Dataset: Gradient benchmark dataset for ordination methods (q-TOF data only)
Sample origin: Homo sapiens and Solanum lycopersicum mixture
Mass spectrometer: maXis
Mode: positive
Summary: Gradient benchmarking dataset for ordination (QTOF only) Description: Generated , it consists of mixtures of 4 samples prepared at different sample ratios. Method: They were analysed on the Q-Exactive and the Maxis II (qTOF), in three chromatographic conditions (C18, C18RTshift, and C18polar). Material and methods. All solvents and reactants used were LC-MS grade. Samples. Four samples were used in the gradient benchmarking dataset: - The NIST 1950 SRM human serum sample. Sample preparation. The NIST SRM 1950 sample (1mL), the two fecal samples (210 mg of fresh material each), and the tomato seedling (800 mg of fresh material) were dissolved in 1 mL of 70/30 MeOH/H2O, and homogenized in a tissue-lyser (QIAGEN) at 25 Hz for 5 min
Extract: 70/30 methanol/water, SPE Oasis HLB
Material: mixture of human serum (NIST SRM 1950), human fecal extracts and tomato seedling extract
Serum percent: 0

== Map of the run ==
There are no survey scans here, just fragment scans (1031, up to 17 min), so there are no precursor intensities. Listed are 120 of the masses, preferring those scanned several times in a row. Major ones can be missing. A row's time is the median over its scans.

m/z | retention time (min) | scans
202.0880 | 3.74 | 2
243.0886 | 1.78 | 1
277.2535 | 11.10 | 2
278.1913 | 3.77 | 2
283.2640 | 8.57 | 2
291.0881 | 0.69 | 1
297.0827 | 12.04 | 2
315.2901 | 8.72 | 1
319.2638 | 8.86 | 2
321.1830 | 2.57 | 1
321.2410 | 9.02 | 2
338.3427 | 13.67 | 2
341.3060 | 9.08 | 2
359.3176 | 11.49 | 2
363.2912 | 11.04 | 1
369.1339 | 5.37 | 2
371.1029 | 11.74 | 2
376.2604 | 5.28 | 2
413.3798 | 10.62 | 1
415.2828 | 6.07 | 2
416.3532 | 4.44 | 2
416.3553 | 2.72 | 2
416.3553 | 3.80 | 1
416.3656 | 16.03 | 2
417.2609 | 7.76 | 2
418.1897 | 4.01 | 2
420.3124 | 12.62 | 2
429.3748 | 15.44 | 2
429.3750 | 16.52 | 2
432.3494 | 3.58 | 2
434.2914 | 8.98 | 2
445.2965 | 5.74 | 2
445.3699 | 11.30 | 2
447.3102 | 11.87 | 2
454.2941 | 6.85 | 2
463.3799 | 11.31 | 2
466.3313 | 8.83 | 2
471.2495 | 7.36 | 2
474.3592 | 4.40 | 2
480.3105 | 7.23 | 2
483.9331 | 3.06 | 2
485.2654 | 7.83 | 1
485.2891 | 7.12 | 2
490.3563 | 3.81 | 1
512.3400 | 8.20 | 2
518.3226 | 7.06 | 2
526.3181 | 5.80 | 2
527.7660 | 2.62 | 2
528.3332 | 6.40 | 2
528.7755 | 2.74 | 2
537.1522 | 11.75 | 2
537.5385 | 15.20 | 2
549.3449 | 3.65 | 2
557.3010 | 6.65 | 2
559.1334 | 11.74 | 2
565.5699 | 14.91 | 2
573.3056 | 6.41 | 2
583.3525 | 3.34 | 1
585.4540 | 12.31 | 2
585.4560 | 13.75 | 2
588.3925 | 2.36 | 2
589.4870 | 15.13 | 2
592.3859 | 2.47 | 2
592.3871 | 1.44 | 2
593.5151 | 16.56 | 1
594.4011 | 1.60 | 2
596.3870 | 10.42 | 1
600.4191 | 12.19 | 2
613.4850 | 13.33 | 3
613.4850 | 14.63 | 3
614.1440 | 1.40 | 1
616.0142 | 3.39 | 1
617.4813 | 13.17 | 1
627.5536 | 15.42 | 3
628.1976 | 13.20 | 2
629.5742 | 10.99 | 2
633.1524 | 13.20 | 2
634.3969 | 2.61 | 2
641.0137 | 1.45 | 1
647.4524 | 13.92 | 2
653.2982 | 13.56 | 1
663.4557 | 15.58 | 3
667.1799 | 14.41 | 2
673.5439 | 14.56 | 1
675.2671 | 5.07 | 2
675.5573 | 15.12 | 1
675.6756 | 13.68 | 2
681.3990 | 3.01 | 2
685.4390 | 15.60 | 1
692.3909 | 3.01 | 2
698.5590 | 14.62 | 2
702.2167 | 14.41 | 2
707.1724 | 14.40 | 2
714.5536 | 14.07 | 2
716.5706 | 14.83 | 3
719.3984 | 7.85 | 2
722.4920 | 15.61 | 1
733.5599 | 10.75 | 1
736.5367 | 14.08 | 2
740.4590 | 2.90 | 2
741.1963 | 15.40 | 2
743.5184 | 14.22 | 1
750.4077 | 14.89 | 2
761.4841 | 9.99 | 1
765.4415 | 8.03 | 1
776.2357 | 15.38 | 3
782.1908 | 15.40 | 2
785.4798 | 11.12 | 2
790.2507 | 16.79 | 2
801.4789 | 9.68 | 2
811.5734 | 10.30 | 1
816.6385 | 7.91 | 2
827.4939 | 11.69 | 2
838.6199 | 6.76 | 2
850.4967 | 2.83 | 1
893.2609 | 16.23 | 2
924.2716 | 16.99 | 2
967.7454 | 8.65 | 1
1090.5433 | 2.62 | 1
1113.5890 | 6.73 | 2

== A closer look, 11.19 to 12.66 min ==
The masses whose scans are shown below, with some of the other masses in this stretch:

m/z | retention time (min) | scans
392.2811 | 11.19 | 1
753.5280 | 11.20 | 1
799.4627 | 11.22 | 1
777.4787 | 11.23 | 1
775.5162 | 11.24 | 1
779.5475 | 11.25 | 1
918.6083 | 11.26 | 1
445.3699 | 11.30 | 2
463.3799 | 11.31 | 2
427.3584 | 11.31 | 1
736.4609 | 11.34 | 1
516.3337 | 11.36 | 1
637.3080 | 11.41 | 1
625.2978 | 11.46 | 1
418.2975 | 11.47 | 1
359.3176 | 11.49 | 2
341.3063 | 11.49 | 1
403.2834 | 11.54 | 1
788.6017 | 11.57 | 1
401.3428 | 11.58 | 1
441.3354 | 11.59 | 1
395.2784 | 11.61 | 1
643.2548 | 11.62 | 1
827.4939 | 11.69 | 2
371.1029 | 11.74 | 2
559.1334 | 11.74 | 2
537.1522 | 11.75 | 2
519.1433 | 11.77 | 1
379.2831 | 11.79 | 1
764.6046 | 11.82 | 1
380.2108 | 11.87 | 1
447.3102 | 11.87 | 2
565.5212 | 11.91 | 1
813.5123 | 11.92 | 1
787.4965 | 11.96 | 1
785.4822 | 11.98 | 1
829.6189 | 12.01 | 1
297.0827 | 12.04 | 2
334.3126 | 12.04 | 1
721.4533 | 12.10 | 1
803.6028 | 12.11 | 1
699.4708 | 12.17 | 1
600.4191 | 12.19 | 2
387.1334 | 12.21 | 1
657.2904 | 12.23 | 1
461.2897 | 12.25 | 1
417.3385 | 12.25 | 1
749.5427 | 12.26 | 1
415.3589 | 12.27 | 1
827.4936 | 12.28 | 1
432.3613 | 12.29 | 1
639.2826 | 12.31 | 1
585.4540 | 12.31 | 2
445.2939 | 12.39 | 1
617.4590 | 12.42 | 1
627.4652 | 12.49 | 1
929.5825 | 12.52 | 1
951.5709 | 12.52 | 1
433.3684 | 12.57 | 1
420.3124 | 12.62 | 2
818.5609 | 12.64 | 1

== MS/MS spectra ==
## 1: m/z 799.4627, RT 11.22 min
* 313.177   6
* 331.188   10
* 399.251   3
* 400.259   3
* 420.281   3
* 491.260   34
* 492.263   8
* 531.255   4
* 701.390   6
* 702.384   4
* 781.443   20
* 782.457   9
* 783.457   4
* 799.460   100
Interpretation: C43H68NaO12+; most likely C43H68O12 as [M+Na]+. No structure assigned. This scan alone may not settle the call.
Peaks:
- m/z 313.177 C18H26NaO3+
- m/z 331.188 C18H28NaO4+
- m/z 400.259 C23H37NaO4+•
- m/z 420.281 C32H36+•
- m/z 491.260 C25H40NaO8+
- m/z 531.255 C27H40NaO9+
- m/z 782.457 C43H67NaO11+•
- m/z 799.460 C43H68NaO12+ precursor

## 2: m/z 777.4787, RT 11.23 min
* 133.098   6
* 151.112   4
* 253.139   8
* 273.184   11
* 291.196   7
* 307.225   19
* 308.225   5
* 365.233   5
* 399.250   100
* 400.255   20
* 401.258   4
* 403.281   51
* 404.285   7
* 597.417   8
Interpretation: Appears at about the same time as scan 1, and together they fit one molecule, C43H68O12, as [M+Na]+ there and [M+H]+ here. So this ion is probably C43H69O12+.

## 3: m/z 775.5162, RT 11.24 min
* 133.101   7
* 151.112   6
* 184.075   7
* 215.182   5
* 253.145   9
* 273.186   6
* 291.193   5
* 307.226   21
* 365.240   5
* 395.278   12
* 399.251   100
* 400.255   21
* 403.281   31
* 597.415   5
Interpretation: By mass alone: 151.112 C10H15O+, 133.101 C10H13+.

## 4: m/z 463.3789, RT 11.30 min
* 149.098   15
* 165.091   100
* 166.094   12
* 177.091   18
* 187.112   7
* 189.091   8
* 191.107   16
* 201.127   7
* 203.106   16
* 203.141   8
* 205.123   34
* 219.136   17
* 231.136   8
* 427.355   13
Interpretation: C29H51O4+; most likely C29H50O4 as [M+H]+. No structure assigned. Likely class: Prenol lipids.
Chance of each structure for C29H50O4 [M+H]+:
- Cc1c(C)c2c(c(C)c1O)CCC(C)(CCCC(C)CCCC(C)(O)CCCC(C)(C)O)O2 (0.22)
- Cc1c(C)c2c(c(C)c1O)CCC(C)(CCCC(C)CC(O)CC(C)CCCC(C)(C)O)O2 (0.05)
- CC1=C(C)C(=O)C(CCC(C)(O)CCCC(C)CCCC(C)CCCC(C)CO)=C(C)C1=O (0.04)
- something else (0.69)
Peaks:
- m/z 165.091 C10H13O2+
- m/z 177.091 C11H13O2+
- m/z 187.112 C13H15O+
- m/z 189.091 C12H13O2+
- m/z 191.107 C12H15O2+
- m/z 201.127 C14H17O+
- m/z 205.123 C13H17O2+
- m/z 427.355 C29H47O2+

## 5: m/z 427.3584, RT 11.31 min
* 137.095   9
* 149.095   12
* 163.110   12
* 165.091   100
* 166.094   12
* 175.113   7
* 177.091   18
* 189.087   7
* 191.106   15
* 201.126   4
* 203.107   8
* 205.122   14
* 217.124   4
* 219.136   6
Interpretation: Appears at about the same time as scan 4, and the two masses fit one molecule, C29H50O4, as [M+H]+ there and [M+H-2H2O]+ here. The ion is then C29H47O2+.
Chance of each structure for C29H46O2 [M+H]+:
- CC(C)=CCCC(C)=CCCC(C)CCCC1(C)CCc2c(C)c(O)c(C)c(C)c2O1 (0.46)
- something else (0.54)
Peaks:
- m/z 165.091 C10H13O2+
- m/z 175.113 C12H15O+
- m/z 177.091 C11H13O2+
- m/z 191.106 C12H15O2+
- m/z 203.107 C13H15O2+
- m/z 205.122 C13H17O2+

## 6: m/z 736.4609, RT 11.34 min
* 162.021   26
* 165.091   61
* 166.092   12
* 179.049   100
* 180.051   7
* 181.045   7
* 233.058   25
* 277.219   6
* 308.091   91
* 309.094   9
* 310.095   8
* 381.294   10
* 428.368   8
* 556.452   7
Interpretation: C39H66N3O8S+; most likely C39H65N3O8S as [M+H]+. No structure assigned.
Peaks:
- m/z 165.091 C10H13O2+
- m/z 381.294 C22H41N2OS+
- m/z 428.368 C24H50N3OS+

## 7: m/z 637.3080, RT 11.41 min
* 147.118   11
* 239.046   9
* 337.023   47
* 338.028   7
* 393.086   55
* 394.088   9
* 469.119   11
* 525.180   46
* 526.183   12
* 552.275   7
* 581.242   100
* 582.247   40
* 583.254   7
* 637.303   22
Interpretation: Best ion formula, uncertain: C33H51O8P2+.
Chance of each structure for C33H50O8P2 [M+H]+:
- CC(C)(C)c1ccc(OP2(=O)OCC3(CO2)COP(=O)(Oc2ccc(C(C)(C)C)cc2C(C)(C)C)OC3)c(C(C)(C)C)c1 (0.47)
- something else (0.53)
Peaks:
- m/z 147.118 C11H15+
- m/z 239.046 C11H12O4P+
- m/z 337.023 C11H15O8P2+
- m/z 393.086 C15H23O8P2+
- m/z 469.119 C21H27O8P2+
- m/z 525.180 C25H35O8P2+
- m/z 581.242 C29H43O8P2+
- m/z 637.303 C33H51O8P2+ precursor

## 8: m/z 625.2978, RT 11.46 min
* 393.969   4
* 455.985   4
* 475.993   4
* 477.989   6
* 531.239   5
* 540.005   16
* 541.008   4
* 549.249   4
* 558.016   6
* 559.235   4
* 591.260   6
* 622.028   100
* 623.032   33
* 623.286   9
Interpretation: Best ion formula, uncertain: C29H42N6NaO8+. The call may need more than this one scan. Some main peaks are unassigned, so the spectrum may be mixed.

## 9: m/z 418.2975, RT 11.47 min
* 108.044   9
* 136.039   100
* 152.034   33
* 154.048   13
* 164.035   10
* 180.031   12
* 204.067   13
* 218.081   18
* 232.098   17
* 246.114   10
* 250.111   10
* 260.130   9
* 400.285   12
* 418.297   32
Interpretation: C25H40NO4+; most likely C25H39NO4 as [M+H]+. No structure assigned. Likely class: Benzene and substituted derivatives.
Peaks:
- m/z 108.044 C6H6NO+
- m/z 136.039 C7H6NO2+
- m/z 152.034 C7H6NO3+
- m/z 164.035 C8H6NO3+
- m/z 204.067 C11H10NO3+
- m/z 218.081 C12H12NO3+
- m/z 232.098 C13H14NO3+
- m/z 400.285 C25H38NO3+
- m/z 418.297 C25H40NO4+ precursor

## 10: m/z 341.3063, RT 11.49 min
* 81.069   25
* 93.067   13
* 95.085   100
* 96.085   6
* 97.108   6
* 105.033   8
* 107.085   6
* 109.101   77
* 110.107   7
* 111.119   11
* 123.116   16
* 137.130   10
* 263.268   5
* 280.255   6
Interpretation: The ion is C21H41O3+. This scan alone may not settle the call.
Peaks:
- m/z 81.069 C6H9+
- m/z 95.085 C7H11+
- m/z 107.085 C8H11+
- m/z 109.101 C8H13+

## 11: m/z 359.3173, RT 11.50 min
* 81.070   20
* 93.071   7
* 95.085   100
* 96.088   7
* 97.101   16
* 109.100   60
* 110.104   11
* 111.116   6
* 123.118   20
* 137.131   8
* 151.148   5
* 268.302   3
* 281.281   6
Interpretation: The ion is C21H43O4+. Another ion of the same compound would help confirm this.
Peaks:
- m/z 81.070 C6H9+
- m/z 93.071 C7H9+
- m/z 95.085 C7H11+
- m/z 97.101 C7H13+
- m/z 109.100 C8H13+
- m/z 111.116 C8H15+
- m/z 123.118 C9H15+
- m/z 151.148 C11H19+

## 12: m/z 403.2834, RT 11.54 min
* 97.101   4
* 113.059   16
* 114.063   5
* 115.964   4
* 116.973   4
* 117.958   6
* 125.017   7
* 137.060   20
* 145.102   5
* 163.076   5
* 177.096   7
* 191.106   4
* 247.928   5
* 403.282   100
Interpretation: By mass alone: 145.102 C11H13+, 97.101 C7H13+.

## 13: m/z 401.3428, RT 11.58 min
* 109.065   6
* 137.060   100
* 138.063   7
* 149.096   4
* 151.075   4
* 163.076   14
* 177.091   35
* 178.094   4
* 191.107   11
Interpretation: The ion is C27H45O2+. Likely class: Prenol lipids.
Peaks:
- m/z 109.065 C7H9O+
- m/z 137.060 C8H9O2+
- m/z 163.076 C10H11O2+
- m/z 177.091 C11H13O2+
- m/z 191.107 C12H15O2+

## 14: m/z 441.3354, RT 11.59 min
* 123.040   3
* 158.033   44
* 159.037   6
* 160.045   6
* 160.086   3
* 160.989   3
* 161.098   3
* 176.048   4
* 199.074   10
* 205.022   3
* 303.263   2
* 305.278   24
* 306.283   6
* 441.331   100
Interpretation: By mass alone: 160.086 C9H10N3+.

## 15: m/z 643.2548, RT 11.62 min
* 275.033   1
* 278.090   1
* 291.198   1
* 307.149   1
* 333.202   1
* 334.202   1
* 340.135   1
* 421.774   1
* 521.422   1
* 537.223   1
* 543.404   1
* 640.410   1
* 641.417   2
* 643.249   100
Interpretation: Unassigned.

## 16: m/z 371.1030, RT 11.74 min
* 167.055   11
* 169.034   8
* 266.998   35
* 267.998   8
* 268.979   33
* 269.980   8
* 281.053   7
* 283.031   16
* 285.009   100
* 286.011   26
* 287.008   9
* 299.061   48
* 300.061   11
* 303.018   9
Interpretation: Reads as siloxane background ion.

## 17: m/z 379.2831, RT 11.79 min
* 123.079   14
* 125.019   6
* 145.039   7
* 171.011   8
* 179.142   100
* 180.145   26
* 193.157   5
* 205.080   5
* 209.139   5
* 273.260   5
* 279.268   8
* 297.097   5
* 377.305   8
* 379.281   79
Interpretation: No confident match or formula.

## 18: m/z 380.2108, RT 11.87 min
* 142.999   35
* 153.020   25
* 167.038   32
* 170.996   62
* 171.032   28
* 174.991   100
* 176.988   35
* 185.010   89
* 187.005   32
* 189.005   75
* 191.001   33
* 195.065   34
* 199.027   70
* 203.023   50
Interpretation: Reads as metal adduct ion.

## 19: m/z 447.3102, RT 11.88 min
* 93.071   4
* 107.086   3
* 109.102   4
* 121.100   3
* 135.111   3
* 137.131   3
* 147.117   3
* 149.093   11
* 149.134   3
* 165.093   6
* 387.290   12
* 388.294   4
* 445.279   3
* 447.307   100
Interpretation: By mass alone: 147.117 C11H15+, 121.100 C9H13+, 109.102 C8H13+, 107.086 C8H11+.

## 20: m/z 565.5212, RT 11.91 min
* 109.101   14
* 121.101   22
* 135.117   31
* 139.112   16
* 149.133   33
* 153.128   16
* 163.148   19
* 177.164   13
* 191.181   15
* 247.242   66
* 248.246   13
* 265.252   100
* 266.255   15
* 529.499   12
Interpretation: The ion is C36H69O4+. Likely class: Fatty Acyls.
Peaks:
- m/z 109.101 C8H13+
- m/z 121.101 C9H13+
- m/z 135.117 C10H15+
- m/z 139.112 C9H15O+
- m/z 149.133 C11H17+
- m/z 153.128 C10H17O+
- m/z 163.148 C12H19+
- m/z 177.164 C13H21+
- m/z 191.181 C14H23+
- m/z 247.242 C18H31+
- m/z 265.252 C18H33O+
- m/z 529.499 C36H65O2+

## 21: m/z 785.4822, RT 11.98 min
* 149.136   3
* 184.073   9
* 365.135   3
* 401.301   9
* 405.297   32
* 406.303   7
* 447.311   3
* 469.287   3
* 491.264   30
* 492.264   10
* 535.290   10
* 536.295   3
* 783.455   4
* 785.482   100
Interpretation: Best ion formula, uncertain: C43H70NaO11+. Another ion of the same compound would help confirm this.
Peaks:
- m/z 365.135 C20H22NaO5+
- m/z 405.297 C23H42NaO4+
- m/z 447.311 C27H43O5+
- m/z 785.482 C43H70NaO11+ precursor

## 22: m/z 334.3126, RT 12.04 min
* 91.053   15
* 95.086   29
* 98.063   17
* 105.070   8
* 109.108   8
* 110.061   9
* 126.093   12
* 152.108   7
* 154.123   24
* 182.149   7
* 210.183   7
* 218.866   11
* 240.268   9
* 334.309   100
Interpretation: Best ion formula, uncertain: C22H40NO+.

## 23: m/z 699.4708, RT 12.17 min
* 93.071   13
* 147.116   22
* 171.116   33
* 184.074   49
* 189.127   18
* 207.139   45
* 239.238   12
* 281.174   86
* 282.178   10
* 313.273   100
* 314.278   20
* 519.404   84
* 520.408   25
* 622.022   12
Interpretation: Neutral losses: C6H12O6 to 519.404. By mass alone: 171.116 C13H15+.

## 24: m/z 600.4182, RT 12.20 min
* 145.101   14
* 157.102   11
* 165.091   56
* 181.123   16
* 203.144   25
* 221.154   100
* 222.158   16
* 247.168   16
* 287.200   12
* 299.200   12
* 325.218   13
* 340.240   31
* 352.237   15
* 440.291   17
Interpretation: By mass alone: 157.102 C12H13+, 145.101 C11H13+.

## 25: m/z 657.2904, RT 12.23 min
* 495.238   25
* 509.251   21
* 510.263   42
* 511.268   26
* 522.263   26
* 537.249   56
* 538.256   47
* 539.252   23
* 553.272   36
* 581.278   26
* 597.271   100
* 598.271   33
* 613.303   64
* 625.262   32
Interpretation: Neutral losses: CH4O to 625.262, C6H10O5 to 495.238.

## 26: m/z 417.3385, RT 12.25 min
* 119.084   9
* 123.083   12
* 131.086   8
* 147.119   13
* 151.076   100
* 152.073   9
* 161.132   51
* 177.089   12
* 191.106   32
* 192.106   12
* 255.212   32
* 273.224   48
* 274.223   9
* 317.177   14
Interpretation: Tentatively Tigogenin, CC1CCC2(OC1)OC1CC3C4CCC5CC(O)CCC5(C)C4CCC3(C)C1C2C or a related isomer (C27H44O3, [M+H]+). This scan alone may not settle the call.
Chance of each structure for C27H44O3 [M+H]+:
- Tigogenin, CC1CCC2(OC1)OC1CC3C4CCC5CC(O)CCC5(C)C4CCC3(C)C1C2C (0.31)
- CC1CCC2(OC1)OC1CC3C4CCC5CCC(O)CC5(C)C4CCC3(C)C1C2C (0.14)
- CC1=C(CCC(C)CO)OC2CC3C4CCC5CC(O)CCC5(C)C4CCC3(C)C12 (0.08)
- CC1CCC2(OC1)OC1CC3C4CCC5CCCCC5(C)C4CC(O)C3(C)C1C2C (0.06)
- CC1COC2(CC3C(CC4C5CCC6CC(O)CCC6(C)C5CCC34C)O2)C(C)C1 (0.04)
- something else (0.37)
Peaks:
- m/z 131.086 C10H11+
- m/z 151.076 C9H11O2+
- m/z 161.132 C12H17+
- m/z 191.106 C12H15O2+
- m/z 255.212 C19H27+

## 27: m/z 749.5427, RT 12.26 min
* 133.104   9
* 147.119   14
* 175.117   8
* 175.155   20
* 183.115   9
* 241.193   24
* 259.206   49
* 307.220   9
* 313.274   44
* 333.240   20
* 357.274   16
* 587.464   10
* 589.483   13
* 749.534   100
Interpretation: No confident match or formula.

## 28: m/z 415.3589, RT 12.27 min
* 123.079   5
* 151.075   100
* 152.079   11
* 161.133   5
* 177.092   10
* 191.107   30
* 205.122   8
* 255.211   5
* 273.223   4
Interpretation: Best ion formula, uncertain: C28H47O2+. Likely class: Prenol lipids.
Chance of each structure for C28H46O2 [M+H]+:
- CC(C)=CCCC(C)CCCC(C)CCCC1(C)CCc2cc(O)c(C)c(C)c2O1 (0.24)
- CC(C)=CCCC(C)CCCC(C)CCCC1(C)CCc2c(C)c(O)cc(C)c2O1 (0.13)
- something else (0.63)
Peaks:
- m/z 151.075 C9H11O2+
- m/z 161.133 C12H17+
- m/z 191.107 C12H15O2+
- m/z 205.122 C13H17O2+
- m/z 255.211 C19H27+
- m/z 273.223 C19H29O+

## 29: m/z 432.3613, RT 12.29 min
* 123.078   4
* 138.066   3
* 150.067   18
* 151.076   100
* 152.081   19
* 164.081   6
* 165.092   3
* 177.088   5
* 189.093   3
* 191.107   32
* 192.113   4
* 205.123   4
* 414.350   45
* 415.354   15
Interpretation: Ranked ion formulas (unconfirmed): C26H46N3O2+, score 0.66. If right, neutral C26H45N3O2, [M+H]+. Under C26H46N3O2+: fragments: 414.350 C26H44N3O+, 191.107 C12H15O2+, 164.081 C8H10N3O+, 151.076 C9H11O2+, 150.067 C7H8N3O+. Neutral losses: H2O to 414.350.

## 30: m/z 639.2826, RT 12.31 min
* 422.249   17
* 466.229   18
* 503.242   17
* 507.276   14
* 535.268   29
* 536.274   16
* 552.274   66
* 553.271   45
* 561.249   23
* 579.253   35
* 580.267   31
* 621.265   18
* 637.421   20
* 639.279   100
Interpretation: Best ion formula, uncertain: C36H39N4O7+.
Peaks:
- m/z 422.249 C30H32NO+
- m/z 466.229 C33H28N3+
- m/z 552.274 C35H38NO5+
- m/z 553.271 C34H37N2O5+
- m/z 561.249 C34H33N4O4+
- m/z 639.279 C36H39N4O7+ precursor

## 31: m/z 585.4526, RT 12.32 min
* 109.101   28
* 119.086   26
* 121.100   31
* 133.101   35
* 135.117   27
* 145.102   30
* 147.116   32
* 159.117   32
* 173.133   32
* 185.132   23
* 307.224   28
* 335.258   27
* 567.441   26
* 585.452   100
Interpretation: The ion is C37H61O5+. Likely class: Glycerolipids.
Peaks:
- m/z 109.101 C8H13+
- m/z 119.086 C9H11+
- m/z 121.100 C9H13+
- m/z 133.101 C10H13+
- m/z 135.117 C10H15+
- m/z 145.102 C11H13+
- m/z 147.116 C11H15+
- m/z 159.117 C12H15+
- m/z 173.133 C13H17+
- m/z 185.132 C14H17+
- m/z 335.258 C21H35O3+
- m/z 567.441 C37H59O4+
- m/z 585.452 C37H61O5+ precursor

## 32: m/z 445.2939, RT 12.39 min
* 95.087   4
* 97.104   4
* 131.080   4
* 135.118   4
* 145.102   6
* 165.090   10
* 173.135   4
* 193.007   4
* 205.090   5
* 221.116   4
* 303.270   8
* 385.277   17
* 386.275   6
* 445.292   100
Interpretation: Best ion formula, uncertain: C25H42NaO5+. This scan alone may not settle the call.

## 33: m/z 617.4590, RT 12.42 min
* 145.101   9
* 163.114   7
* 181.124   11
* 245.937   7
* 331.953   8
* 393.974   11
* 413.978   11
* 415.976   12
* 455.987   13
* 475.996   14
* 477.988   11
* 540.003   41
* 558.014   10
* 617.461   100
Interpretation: By mass alone: 145.101 C11H13+.

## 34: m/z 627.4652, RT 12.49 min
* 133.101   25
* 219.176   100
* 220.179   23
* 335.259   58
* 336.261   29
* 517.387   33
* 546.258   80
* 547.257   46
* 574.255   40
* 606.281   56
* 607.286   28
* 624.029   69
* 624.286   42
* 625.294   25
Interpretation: By mass alone: 133.101 C10H13+.

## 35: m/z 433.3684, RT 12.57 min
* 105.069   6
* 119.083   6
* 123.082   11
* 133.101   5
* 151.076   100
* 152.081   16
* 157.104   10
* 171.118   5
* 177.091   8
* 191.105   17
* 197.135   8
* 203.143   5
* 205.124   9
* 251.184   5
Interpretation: Best ion formula, uncertain: C28H49O3+. Likely class: Prenol lipids.
Peaks:
- m/z 133.101 C10H13+
- m/z 151.076 C9H11O2+
- m/z 171.118 C13H15+
- m/z 177.091 C11H13O2+
- m/z 203.143 C14H19O+

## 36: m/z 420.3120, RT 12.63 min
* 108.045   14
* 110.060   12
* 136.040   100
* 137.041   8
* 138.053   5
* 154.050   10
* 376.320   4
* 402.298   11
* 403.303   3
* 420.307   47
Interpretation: [M+H]+ of C25H41NO4; probably 2-hydroxy-5-(octadecanoylamino)benzoic acid, CCCCCCCCCCCCCCCCCC(=O)Nc1ccc(O)c(C(=O)O)c1 or a near isomer. Likely class: Benzene and substituted derivatives.
Peaks:
- m/z 108.045 C6H6NO+
- m/z 110.060 C6H8NO+
- m/z 136.040 C7H6NO2+
- m/z 154.050 C7H8NO3+
- m/z 420.307 C25H42NO4+ precursor

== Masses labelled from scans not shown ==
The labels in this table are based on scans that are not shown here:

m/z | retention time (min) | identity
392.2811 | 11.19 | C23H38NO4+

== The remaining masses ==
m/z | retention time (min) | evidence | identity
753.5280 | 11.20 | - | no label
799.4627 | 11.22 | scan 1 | probably C43H68O12 [M+Na]+
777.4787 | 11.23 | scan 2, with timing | probably [M+H]+ of the molecule that gives 799.4627 (C43H68O12)
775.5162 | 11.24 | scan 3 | no label
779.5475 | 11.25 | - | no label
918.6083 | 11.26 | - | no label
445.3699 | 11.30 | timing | probably [M+H-H2O]+ of the molecule that gives 463.3799 (C29H50O4)
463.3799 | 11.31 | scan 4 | probably C29H50O4 [M+H]+
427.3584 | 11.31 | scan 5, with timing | probably [M+H-2H2O]+ of the molecule that gives 463.3799 (C29H50O4)
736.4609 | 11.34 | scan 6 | probably C39H65N3O8S [M+H]+
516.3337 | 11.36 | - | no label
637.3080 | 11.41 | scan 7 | tentatively C33H51O8P2+
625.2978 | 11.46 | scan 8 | tentatively C29H42N6NaO8+ (the spectrum may be mixed)
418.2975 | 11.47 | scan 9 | probably C25H39NO4 [M+H]+
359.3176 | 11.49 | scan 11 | probably C21H43O4+
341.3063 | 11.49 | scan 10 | probably C21H41O3+
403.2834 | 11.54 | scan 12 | no label
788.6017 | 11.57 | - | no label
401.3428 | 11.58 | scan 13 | C27H45O2+
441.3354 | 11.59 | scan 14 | no label
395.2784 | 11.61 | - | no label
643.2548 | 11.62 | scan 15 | no label
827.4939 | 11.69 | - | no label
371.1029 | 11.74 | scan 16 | probably a siloxane background ion
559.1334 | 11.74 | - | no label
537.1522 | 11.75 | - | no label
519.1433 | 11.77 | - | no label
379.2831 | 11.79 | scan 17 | no label
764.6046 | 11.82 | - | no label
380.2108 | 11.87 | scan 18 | probably a metal adduct ion
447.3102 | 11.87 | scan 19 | no label
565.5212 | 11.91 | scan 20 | C36H69O4+
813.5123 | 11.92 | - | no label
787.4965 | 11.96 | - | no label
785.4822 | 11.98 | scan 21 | tentatively C43H70NaO11+
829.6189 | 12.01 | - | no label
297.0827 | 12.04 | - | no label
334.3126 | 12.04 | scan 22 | tentatively C22H40NO+
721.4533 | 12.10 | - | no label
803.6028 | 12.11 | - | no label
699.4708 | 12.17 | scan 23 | no label
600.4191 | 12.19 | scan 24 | no label
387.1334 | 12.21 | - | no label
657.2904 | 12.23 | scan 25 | no label
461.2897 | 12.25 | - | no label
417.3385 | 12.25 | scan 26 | tentatively Tigogenin or an isomer, C27H44O3 [M+H]+
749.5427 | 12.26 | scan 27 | no label
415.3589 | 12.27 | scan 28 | tentatively C28H47O2+
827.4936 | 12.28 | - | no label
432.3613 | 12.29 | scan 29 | no label
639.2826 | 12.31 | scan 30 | tentatively C36H39N4O7+
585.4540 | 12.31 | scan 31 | C37H61O5+
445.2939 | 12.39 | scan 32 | tentatively C25H42NaO5+
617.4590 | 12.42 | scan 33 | no label
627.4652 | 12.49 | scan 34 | no label
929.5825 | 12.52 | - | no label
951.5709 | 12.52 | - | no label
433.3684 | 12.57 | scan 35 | tentatively C28H49O3+
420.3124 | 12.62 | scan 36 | likely 2-hydroxy-5-(octadecanoylamino)benzoic acid or an isomer, C25H41NO4 [M+H]+
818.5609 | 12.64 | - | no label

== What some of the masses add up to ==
- At 11.22 min, 2 masses probably come from one molecule, C43H68O12: 799.4627 [M+Na]+ and 777.4787 [M+H]+.
- At 11.31 min, 3 masses probably come from one molecule, C29H50O4: 463.3799 [M+H]+, 445.3699 [M+H-H2O]+ and 427.3584 [M+H-2H2O]+.